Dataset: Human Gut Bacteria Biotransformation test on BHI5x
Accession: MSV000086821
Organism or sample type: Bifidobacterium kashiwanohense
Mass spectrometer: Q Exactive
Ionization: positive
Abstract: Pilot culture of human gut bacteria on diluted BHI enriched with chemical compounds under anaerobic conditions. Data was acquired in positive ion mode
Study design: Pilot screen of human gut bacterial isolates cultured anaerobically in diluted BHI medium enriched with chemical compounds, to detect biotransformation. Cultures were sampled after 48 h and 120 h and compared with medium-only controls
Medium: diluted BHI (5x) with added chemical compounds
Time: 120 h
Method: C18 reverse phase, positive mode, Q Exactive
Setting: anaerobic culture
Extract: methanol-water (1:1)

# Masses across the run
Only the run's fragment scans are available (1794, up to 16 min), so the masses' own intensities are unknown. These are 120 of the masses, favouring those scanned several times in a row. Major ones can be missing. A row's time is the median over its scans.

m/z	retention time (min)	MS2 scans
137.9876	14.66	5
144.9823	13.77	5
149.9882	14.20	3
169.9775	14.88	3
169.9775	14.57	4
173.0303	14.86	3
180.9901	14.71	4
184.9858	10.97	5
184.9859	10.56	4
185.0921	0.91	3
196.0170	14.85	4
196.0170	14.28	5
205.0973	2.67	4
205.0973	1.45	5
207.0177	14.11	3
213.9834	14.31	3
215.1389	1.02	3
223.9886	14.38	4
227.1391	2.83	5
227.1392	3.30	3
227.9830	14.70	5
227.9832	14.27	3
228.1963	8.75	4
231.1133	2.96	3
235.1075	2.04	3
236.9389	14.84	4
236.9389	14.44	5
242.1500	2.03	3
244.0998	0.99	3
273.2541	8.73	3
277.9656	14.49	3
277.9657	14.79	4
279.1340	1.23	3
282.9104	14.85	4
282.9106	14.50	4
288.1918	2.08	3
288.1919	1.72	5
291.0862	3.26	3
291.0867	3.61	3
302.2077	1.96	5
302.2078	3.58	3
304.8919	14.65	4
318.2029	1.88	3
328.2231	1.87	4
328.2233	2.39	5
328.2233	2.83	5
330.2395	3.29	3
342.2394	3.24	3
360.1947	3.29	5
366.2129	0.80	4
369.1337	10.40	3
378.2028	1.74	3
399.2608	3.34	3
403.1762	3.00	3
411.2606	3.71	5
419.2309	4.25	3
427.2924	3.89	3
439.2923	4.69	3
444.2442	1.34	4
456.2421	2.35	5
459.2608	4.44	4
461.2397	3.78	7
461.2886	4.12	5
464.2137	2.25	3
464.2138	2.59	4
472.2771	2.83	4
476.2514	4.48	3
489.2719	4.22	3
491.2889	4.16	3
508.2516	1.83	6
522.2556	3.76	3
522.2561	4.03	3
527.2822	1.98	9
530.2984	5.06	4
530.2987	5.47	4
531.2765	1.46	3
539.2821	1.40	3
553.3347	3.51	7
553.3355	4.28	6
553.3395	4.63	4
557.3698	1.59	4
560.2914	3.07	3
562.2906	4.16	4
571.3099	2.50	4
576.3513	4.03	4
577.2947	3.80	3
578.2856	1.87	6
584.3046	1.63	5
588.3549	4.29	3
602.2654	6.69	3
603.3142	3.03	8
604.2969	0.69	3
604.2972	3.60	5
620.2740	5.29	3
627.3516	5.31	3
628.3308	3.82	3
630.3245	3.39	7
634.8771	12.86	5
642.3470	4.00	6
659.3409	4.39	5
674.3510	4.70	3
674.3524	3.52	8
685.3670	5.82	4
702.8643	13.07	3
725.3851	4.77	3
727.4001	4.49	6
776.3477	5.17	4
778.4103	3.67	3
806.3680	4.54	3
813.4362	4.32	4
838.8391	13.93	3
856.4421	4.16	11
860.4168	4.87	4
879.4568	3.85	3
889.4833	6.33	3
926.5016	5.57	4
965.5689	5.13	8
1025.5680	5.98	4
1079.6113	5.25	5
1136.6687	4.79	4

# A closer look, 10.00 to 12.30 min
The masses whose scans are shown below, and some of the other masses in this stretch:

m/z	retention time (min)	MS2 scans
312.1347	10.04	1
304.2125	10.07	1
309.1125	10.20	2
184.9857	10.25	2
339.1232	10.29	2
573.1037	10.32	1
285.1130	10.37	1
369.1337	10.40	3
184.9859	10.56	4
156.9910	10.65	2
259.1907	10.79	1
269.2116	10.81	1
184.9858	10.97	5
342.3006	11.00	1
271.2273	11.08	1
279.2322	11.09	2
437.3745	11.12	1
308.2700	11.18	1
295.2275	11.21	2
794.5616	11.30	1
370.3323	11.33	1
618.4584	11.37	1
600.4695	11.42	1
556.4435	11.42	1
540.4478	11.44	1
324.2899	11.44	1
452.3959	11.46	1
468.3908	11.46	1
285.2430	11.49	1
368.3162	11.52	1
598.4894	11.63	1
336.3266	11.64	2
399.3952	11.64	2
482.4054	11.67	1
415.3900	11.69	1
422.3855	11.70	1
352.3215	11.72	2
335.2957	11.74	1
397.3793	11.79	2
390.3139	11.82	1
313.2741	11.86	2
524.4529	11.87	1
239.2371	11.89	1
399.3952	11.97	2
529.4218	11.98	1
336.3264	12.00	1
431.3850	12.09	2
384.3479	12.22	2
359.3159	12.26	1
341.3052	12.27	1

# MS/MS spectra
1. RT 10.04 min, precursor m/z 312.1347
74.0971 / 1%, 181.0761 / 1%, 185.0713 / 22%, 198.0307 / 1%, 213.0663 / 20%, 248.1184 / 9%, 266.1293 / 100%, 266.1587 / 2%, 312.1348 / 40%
C17H18N3O3+; most likely C17H17N3O3 as [M+H]+. No structure assigned. Estimated probability 1.00.
Chance of each structure for C17H17N3O3 [M+H]+:
  0.31 CC(C)C(NC(=O)c1cc2c(cn1)[nH]c1ccccc12)C(=O)O
  0.09 CC(C)C(NC(=O)c1nccc2c1[nH]c1ccccc12)C(=O)O (in silico)
  0.60 none of these
Fragment ions:
  185.0713 C11H9N2O+
  213.0663 C12H9N2O2+ (loss of C5H9NO)
  248.1184 C16H14N3+ (loss of CH2O2 + H2O)
  266.1293 C16H16N3O+ (loss of CH2O2)
  312.1348 C17H18N3O3+ (precursor)

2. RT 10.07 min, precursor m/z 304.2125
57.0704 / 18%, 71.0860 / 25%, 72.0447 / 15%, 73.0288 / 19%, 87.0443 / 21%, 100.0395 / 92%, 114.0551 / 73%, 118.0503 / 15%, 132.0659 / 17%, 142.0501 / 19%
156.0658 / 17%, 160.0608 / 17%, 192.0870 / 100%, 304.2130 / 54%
Ion formula C15H30NO5+; adduct and structure open. Estimated probability 0.92.
Fragment ions:
  57.0704 C4H9+
  71.0860 C5H11+
  72.0447 C3H6NO+
  73.0288 C3H5O2+
  87.0443 C4H7O2+
  100.0395 C4H6NO2+
  114.0551 C5H8NO2+
  118.0503 C4H8NO3+
  132.0659 C5H10NO3+
  142.0501 C6H8NO3+
  156.0658 C7H10NO3+
  160.0608 C6H10NO4+
  192.0870 C7H14NO5+
  304.2130 C15H30NO5+ (precursor)

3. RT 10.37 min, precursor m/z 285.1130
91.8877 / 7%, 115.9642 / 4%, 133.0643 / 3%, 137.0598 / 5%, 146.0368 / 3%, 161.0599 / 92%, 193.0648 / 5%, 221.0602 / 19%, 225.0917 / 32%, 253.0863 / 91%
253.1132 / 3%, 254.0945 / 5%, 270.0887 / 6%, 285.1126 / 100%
Ion formula C17H17O4+; adduct and structure open. Estimated probability 1.00.
Fragment ions:
  137.0598 C8H9O2+
  161.0599 C10H9O2+
  193.0648 C14H9O+ (loss of C3H8O3)
  221.0602 C15H9O2+
  225.0917 C15H13O2+ (loss of C2H4O2)
  253.0863 C16H13O3+ (loss of CH4O)
  285.1126 C17H17O4+ (precursor)

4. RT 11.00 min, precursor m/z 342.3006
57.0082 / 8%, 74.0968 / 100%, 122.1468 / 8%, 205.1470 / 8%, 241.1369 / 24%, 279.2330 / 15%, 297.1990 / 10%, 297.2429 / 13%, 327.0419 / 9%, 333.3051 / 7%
Ion formula C20H40NO3+; adduct and structure open. Estimated probability 0.92.
Fragment ions:
  74.0968 C4H12N+
  279.2330 C18H31O2+
  297.2429 C18H33O3+ (loss of C2H7N)

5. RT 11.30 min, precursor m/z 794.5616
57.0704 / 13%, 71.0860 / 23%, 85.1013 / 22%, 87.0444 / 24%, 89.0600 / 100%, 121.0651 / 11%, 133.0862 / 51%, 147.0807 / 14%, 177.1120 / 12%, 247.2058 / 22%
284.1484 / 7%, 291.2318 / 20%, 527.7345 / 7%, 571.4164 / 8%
Fragments with one fitting formula: 133.0862 C6H13O3+, 121.0651 C8H9O+, 89.0600 C4H9O2+, 87.0444 C4H7O2+, 85.1013 C6H13+, 71.0860 C5H11+, 57.0704 C4H9+. Often a marker: 133.0862 (polyethylene glycol unit), 89.0600 (polyethylene glycol unit); isomers are possible. No confident formula. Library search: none.

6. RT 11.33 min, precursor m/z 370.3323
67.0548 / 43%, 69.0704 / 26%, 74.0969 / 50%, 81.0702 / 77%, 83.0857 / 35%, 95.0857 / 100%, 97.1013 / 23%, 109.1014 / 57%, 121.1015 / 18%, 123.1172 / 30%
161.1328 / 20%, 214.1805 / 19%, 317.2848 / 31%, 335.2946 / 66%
C22H44NO3+; most likely C22H43NO3 as [M+H]+. No structure assigned. Estimated probability 0.81.
Fragment ions:
  67.0548 C5H7+
  69.0704 C5H9+
  74.0969 C4H12N+
  81.0702 C6H9+
  83.0857 C6H11+
  95.0857 C7H11+
  97.1013 C7H13+
  109.1014 C8H13+
  121.1015 C9H13+
  123.1172 C9H15+
  161.1328 C12H17+
  214.1805 C12H24NO2+
  317.2848 C22H37O+ (loss of 2 H2O + NH3)
  335.2946 C22H39O2+ (loss of H2O + NH3)

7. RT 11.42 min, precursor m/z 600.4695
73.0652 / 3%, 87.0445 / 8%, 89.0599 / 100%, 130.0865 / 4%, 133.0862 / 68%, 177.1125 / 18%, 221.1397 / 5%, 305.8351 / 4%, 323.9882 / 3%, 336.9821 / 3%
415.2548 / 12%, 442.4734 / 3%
[M+NH4]+ of C30H62O10; probably Polidocanol, CCCCCCCCCCCCOCCOCCOCCOCCOCCOCCOCCOCCOCCO or a near isomer. Estimated probability 0.85. Class: Organooxygen compounds.
Fragment ions:
  87.0445 C4H7O2+
  89.0599 C4H9O2+
  133.0862 C6H13O3+
  177.1125 C8H17O4+
  221.1397 C10H21O5+
  415.2548 C18H39O10+

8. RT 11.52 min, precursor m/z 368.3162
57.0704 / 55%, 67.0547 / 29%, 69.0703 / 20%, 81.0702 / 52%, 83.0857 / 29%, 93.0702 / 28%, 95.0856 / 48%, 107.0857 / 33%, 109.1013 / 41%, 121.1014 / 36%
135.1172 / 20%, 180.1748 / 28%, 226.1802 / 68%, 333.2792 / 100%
C22H42NO3+; most likely C22H41NO3 as [M+H]+. No structure assigned. Estimated probability 0.76.
Fragment ions:
  57.0704 C4H9+
  67.0547 C5H7+
  69.0703 C5H9+
  81.0702 C6H9+
  83.0857 C6H11+
  93.0702 C7H9+
  95.0856 C7H11+
  107.0857 C8H11+
  109.1013 C8H13+
  121.1014 C9H13+
  135.1172 C10H15+
  180.1748 C12H22N+
  226.1802 C13H24NO2+
  333.2792 C22H37O2+ (loss of H2O + NH3)

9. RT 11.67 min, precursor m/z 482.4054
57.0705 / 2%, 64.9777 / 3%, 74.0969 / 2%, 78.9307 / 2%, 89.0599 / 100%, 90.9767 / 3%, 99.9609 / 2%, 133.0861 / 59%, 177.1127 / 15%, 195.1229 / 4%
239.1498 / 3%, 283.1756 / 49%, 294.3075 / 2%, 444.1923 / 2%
C25H56NO7+; most likely C25H52O7 as [M+NH4]+. No structure assigned. Estimated probability 0.93.
Chance of each structure for C25H52O7 [M+NH4]+:
  0.28 CCCCCCCCCCCCCOCCOCCOCCOCCOCCOCCO
  0.06 CCCCCCCCCCCC(C)OCCOCCOCCOCCOCCOCCO (in silico)
  0.66 none of these
Fragment ions:
  195.1229 C8H19O5+
  283.1756 C12H27O7+

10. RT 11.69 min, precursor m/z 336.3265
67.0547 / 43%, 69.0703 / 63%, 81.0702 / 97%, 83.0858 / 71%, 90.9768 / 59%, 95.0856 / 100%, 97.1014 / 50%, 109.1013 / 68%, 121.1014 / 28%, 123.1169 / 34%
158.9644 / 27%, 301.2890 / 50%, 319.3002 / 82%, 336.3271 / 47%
Ion formula C22H42NO+; adduct and structure open. Estimated probability 0.99.
Fragment ions:
  67.0547 C5H7+
  69.0703 C5H9+
  81.0702 C6H9+
  83.0858 C6H11+
  95.0856 C7H11+
  97.1014 C7H13+
  109.1013 C8H13+
  121.1014 C9H13+
  123.1169 C9H15+
  301.2890 C22H37+ (loss of H2O + NH3)
  319.3002 C22H39O+ (loss of NH3)
  336.3271 C22H42NO+ (precursor)

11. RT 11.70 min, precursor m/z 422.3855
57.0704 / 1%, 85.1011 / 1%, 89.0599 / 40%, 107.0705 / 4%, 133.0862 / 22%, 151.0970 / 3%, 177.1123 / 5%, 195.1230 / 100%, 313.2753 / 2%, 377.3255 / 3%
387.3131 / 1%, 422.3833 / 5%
C23H52NO5+; most likely C23H48O5 as [M+NH4]+. No structure assigned. Estimated probability 0.93.
Chance of each structure for C23H48O5 [M+NH4]+:
  0.48 2-[2-[2-(2-pentadecoxyethoxy)ethoxy]ethoxy]ethanol, CCCCCCCCCCCCCCCOCCOCCOCCOCCO
  0.52 none of these
Fragment ions:
  195.1230 C8H19O5+
  422.3833 C23H52NO5+ (precursor)

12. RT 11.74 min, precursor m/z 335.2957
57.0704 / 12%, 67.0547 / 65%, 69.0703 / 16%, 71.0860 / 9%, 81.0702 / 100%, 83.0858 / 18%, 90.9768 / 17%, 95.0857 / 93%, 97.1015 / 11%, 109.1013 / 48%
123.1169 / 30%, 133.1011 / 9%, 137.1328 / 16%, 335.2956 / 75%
Ion formula C22H39O2+; adduct and structure open. Estimated probability 1.00. Class: Fatty Acyls.
Fragment ions:
  57.0704 C4H9+
  67.0547 C5H7+
  69.0703 C5H9+
  71.0860 C5H11+
  81.0702 C6H9+
  83.0858 C6H11+
  95.0857 C7H11+
  97.1015 C7H13+
  109.1013 C8H13+
  123.1169 C9H15+
  133.1011 C10H13+
  137.1328 C10H17+
  335.2956 C22H39O2+ (precursor)

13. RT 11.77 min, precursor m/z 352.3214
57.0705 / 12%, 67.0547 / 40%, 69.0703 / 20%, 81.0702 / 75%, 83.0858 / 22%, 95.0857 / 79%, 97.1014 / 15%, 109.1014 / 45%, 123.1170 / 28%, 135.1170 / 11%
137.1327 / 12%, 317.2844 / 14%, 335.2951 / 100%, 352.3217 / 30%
Ion formula C22H42NO2+; adduct and structure open. Estimated probability 1.00.
Fragment ions:
  57.0705 C4H9+
  67.0547 C5H7+
  69.0703 C5H9+
  81.0702 C6H9+
  83.0858 C6H11+
  95.0857 C7H11+
  97.1014 C7H13+
  109.1014 C8H13+
  123.1170 C9H15+
  135.1170 C10H15+
  137.1327 C10H17+
  317.2844 C22H37O+ (loss of H2O + NH3)
  335.2951 C22H39O2+ (loss of NH3)
  352.3217 C22H42NO2+ (precursor)

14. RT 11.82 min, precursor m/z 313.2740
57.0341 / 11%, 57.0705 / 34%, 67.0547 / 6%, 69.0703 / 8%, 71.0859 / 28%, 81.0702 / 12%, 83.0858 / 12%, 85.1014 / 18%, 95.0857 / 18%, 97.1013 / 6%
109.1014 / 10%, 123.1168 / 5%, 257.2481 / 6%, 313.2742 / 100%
Ion formula C19H37O3+; adduct and structure open. Estimated probability 1.00. Class: Glycerolipids.
Fragment ions:
  57.0341 C3H5O+
  57.0705 C4H9+
  67.0547 C5H7+
  69.0703 C5H9+
  71.0859 C5H11+
  81.0702 C6H9+
  83.0858 C6H11+
  85.1014 C6H13+
  95.0857 C7H11+
  97.1013 C7H13+
  109.1014 C8H13+
  123.1168 C9H15+
  257.2481 C16H33O2+ (loss of C3H4O)
  313.2742 C19H37O3+ (precursor)

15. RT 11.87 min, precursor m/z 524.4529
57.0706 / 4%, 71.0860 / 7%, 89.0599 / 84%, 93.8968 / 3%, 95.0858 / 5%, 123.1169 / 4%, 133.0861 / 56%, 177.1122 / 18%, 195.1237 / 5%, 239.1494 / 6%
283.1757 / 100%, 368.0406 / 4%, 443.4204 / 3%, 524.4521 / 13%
C28H62NO7+; most likely C28H58O7 as [M+NH4]+. No structure assigned. Estimated probability 0.93.
Chance of each structure for C28H58O7 [M+NH4]+:
  0.45 CCCCCCCCCCCCCCCCOCCOCCOCCOCCOCCOCCO
  0.04 CCCCCCCCCCCCCCC(C)OCCOCCOCCOCCOCCOCCO (in silico)
  0.51 none of these
Fragment ions:
  57.0706 C4H9+
  71.0860 C5H11+
  95.0858 C7H11+
  195.1237 C8H19O5+
  239.1494 C10H23O6+
  283.1757 C12H27O7+
  524.4521 C28H62NO7+ (precursor)

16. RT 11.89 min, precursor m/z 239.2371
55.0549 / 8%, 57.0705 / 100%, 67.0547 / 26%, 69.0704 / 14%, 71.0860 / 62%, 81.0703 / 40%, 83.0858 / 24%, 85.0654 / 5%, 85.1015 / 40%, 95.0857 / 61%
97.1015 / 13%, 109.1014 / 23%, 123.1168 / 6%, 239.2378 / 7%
Ion formula C16H31O+; adduct and structure open. Estimated probability 1.00. Class: Fatty Acyls.
Fragment ions:
  55.0549 C4H7+
  57.0705 C4H9+
  67.0547 C5H7+
  69.0704 C5H9+
  71.0860 C5H11+
  81.0703 C6H9+
  83.0858 C6H11+
  85.0654 C5H9O+
  85.1015 C6H13+
  95.0857 C7H11+
  97.1015 C7H13+
  109.1014 C8H13+
  123.1168 C9H15+
  239.2378 C16H31O+ (precursor)

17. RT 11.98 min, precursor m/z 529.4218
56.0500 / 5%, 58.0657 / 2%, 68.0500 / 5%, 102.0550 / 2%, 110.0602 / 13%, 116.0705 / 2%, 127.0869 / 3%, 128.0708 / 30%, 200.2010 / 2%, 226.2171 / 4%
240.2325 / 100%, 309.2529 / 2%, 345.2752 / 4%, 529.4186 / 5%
Best ion formula, uncertain: C29H57N2O6+. Estimated probability 0.53.
Fragment ions:
  56.0500 C3H6N+
  68.0500 C4H6N+
  110.0602 C6H8NO+
  128.0708 C6H10NO2+
  226.2171 C14H28NO+
  240.2325 C15H30NO+
  345.2752 C18H37N2O4+
  529.4186 C29H57N2O6+ (precursor)

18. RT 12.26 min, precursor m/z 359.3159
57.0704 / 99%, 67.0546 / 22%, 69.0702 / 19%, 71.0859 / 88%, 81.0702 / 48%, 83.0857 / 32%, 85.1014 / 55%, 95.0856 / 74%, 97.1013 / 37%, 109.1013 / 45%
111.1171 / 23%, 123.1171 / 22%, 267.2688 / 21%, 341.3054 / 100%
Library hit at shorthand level: MG 18:0 | C21H42O4 | [M+H]+. (monoacylglycerol).
Fragment ions:
  57.0704 C4H9+
  67.0546 C5H7+
  69.0702 C5H9+
  71.0859 C5H11+
  81.0702 C6H9+
  83.0857 C6H11+
  85.1014 C6H13+
  95.0856 C7H11+
  97.1013 C7H13+
  109.1013 C8H13+
  111.1171 C8H15+
  123.1171 C9H15+
  267.2688 C18H35O+ (loss of C3H8O3)
  341.3054 C21H41O3+ (loss of H2O)

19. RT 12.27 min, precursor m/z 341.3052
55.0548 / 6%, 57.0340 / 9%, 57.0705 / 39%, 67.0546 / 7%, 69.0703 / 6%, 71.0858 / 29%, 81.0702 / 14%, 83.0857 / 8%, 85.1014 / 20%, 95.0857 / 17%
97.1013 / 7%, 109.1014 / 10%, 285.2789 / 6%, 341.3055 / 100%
Comes out with scan 18, and together they fit one molecule, C21H42O4, as [M+H]+ there and [M+H-H2O]+ here. The ion is then C21H41O3+.
Fragment ions:
  55.0548 C4H7+
  57.0340 C3H5O+
  57.0705 C4H9+
  67.0546 C5H7+
  69.0703 C5H9+
  71.0858 C5H11+
  81.0702 C6H9+
  83.0857 C6H11+
  85.1014 C6H13+
  95.0857 C7H11+
  97.1013 C7H13+
  109.1014 C8H13+
  285.2789 C18H37O2+ (loss of C3H4O)
  341.3055 C21H41O3+ (precursor)

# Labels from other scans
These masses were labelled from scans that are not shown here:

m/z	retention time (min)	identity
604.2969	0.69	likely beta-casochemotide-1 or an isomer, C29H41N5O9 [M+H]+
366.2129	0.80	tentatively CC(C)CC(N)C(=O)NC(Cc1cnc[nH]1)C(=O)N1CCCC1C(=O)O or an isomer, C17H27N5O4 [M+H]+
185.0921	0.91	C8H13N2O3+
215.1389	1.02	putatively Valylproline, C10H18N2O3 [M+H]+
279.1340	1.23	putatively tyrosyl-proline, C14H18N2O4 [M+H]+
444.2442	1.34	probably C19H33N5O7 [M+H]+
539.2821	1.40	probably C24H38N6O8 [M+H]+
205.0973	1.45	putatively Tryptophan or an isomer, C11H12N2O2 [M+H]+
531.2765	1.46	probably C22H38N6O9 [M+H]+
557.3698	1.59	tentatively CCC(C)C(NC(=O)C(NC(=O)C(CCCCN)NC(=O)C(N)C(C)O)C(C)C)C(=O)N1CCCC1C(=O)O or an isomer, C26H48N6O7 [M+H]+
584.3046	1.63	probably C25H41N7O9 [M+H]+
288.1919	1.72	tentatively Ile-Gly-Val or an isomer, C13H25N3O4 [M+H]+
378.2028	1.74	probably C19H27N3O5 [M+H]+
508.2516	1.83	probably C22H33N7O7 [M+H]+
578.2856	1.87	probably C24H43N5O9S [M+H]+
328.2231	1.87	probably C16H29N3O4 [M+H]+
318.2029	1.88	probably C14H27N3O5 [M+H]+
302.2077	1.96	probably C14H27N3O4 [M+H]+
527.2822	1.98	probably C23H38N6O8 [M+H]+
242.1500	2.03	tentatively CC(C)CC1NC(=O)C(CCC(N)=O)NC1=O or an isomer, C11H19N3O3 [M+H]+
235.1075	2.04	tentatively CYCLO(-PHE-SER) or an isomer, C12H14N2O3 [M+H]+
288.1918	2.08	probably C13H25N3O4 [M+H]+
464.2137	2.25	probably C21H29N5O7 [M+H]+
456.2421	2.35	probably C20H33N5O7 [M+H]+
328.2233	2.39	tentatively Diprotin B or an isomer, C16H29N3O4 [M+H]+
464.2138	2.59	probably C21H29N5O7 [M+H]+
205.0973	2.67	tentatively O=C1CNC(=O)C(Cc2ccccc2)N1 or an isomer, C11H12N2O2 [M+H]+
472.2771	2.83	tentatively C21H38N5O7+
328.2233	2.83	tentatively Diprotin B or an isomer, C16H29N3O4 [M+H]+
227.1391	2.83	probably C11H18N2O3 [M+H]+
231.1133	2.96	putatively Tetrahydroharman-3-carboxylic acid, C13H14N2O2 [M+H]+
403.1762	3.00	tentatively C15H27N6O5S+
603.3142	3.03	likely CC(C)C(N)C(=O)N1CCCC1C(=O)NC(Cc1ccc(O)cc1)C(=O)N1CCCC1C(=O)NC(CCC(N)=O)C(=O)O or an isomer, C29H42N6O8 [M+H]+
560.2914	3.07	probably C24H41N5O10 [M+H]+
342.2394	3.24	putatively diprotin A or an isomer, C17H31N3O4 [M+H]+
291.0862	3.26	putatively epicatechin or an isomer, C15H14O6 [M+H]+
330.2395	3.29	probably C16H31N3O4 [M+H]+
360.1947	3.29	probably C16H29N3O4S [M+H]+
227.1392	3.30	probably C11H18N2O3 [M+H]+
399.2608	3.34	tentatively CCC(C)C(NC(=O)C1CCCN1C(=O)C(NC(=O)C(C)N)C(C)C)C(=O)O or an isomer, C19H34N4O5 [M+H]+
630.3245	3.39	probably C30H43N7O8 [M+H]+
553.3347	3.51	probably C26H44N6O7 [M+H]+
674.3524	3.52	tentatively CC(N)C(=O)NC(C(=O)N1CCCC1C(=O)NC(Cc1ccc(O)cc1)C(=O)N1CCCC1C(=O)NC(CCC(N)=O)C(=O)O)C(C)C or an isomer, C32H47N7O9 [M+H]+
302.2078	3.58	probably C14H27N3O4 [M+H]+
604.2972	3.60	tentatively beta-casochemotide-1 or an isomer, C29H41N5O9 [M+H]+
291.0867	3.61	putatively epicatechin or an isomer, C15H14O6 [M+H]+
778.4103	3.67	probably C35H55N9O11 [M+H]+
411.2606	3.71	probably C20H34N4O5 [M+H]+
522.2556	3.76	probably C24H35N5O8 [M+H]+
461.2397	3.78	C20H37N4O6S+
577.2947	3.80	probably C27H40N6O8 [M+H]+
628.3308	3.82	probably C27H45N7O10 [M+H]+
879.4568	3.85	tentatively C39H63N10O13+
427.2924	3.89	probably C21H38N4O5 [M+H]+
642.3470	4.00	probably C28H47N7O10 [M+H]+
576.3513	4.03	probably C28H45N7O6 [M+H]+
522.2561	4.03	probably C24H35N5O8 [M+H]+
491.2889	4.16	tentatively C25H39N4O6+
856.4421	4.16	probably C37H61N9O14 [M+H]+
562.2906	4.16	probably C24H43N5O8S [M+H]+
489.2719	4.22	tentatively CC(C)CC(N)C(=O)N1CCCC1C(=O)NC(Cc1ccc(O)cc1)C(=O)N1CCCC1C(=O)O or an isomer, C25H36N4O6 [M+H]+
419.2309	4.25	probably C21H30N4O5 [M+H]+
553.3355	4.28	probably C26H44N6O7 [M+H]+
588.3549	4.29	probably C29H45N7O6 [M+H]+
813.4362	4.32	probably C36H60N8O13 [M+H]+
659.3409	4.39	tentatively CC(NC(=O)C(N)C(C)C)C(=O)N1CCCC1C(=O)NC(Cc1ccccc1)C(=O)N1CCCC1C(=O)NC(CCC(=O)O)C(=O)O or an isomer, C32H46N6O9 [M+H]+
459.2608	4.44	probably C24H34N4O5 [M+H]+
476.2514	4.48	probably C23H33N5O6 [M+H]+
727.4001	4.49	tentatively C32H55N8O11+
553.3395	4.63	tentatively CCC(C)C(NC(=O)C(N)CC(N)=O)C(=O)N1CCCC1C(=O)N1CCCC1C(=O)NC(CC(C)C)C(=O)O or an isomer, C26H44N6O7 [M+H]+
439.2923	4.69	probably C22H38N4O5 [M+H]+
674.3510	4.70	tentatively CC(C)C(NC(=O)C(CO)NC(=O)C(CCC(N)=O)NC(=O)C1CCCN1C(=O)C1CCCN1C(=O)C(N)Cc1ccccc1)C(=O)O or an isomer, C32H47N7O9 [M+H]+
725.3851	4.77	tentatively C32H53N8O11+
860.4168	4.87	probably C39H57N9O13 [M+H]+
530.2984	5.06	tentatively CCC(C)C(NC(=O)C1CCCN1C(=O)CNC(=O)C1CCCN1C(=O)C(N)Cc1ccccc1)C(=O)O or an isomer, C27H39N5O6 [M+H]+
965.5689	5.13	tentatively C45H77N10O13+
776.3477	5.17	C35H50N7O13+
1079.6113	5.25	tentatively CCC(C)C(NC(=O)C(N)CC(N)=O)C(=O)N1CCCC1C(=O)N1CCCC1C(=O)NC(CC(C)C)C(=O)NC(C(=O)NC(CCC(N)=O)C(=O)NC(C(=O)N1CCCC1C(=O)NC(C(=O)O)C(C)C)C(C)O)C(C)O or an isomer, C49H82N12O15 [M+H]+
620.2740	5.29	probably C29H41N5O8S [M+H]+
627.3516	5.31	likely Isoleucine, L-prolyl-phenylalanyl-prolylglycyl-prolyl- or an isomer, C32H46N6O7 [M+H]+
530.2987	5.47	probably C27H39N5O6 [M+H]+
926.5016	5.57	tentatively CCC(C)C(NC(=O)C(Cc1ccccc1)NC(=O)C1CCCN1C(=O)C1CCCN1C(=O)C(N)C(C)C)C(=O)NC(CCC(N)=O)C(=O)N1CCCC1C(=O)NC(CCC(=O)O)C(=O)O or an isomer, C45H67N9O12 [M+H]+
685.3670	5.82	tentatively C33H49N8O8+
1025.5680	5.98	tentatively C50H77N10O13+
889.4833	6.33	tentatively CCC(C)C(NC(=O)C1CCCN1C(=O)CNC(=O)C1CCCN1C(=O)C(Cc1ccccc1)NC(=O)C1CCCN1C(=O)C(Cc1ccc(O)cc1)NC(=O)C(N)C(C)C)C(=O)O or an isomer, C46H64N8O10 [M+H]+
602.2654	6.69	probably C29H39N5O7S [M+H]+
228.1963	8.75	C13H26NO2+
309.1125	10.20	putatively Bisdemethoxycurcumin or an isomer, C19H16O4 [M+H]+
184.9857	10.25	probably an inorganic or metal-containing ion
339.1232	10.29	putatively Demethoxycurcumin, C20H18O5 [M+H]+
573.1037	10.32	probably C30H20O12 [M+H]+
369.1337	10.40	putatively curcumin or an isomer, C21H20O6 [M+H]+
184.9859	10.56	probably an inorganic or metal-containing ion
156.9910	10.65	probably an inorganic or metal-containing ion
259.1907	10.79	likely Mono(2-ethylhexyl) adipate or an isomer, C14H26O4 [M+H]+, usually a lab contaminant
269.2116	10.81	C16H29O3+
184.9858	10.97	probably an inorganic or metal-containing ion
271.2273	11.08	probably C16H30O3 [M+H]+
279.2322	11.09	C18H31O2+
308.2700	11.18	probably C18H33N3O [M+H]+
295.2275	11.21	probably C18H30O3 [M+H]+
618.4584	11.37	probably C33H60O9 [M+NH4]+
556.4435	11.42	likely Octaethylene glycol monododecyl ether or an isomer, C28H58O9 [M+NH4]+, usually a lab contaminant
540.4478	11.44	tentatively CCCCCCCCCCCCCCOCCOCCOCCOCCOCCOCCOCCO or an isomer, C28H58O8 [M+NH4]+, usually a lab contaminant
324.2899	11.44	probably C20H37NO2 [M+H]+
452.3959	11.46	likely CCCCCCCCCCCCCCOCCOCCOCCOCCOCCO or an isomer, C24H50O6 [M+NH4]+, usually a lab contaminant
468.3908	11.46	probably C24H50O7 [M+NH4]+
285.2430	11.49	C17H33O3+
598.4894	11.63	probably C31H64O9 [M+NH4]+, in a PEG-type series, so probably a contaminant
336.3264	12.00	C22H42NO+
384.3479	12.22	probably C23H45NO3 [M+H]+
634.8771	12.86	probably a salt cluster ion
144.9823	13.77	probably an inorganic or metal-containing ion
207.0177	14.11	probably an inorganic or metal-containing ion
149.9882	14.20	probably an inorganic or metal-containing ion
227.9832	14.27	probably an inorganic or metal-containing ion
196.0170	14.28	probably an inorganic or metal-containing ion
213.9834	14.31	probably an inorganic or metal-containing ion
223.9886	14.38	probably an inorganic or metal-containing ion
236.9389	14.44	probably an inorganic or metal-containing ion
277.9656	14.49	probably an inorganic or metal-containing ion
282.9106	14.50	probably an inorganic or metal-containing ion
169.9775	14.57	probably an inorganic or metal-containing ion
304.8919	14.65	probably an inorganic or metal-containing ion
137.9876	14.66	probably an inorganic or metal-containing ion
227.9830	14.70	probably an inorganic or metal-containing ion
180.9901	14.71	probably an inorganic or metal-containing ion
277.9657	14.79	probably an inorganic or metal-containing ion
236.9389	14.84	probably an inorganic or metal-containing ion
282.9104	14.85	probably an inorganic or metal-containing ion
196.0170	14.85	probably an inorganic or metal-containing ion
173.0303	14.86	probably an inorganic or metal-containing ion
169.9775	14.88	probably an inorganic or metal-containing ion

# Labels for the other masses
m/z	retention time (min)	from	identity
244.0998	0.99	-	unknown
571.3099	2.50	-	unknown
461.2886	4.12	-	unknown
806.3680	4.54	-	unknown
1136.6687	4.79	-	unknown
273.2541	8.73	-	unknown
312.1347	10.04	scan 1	probably C17H17N3O3 [M+H]+
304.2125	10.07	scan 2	C15H30NO5+
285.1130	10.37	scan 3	C17H17O4+
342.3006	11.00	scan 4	C20H40NO3+
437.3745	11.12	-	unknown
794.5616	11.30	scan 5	unknown
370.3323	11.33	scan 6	probably C22H43NO3 [M+H]+
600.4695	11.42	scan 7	likely Polidocanol or an isomer, C30H62O10 [M+NH4]+, usually a lab contaminant
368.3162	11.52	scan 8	probably C22H41NO3 [M+H]+
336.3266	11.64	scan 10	C22H42NO+
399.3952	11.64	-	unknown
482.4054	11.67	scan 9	probably C25H52O7 [M+NH4]+
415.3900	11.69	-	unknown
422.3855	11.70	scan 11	probably C23H48O5 [M+NH4]+, in a PEG-type series, so probably a contaminant
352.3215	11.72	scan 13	C22H42NO2+
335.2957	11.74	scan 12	C22H39O2+
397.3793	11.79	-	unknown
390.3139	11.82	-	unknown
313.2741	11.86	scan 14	C19H37O3+
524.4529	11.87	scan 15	probably C28H58O7 [M+NH4]+, in a PEG-type series, so probably a contaminant
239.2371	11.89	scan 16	C16H31O+
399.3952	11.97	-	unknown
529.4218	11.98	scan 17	tentatively C29H57N2O6+
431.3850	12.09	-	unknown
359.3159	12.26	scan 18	putatively MG 18:0, C21H42O4 [M+H]+
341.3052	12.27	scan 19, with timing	probably [M+H-H2O]+ of the molecule that gives 359.3159 (putatively MG 18:0)
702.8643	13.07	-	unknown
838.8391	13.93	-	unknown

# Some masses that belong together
- At 12.26 min, 2 masses probably come from one molecule, putatively MG 18:0 (C21H42O4): 359.3159 [M+H]+ and 341.3052 [M+H-H2O]+.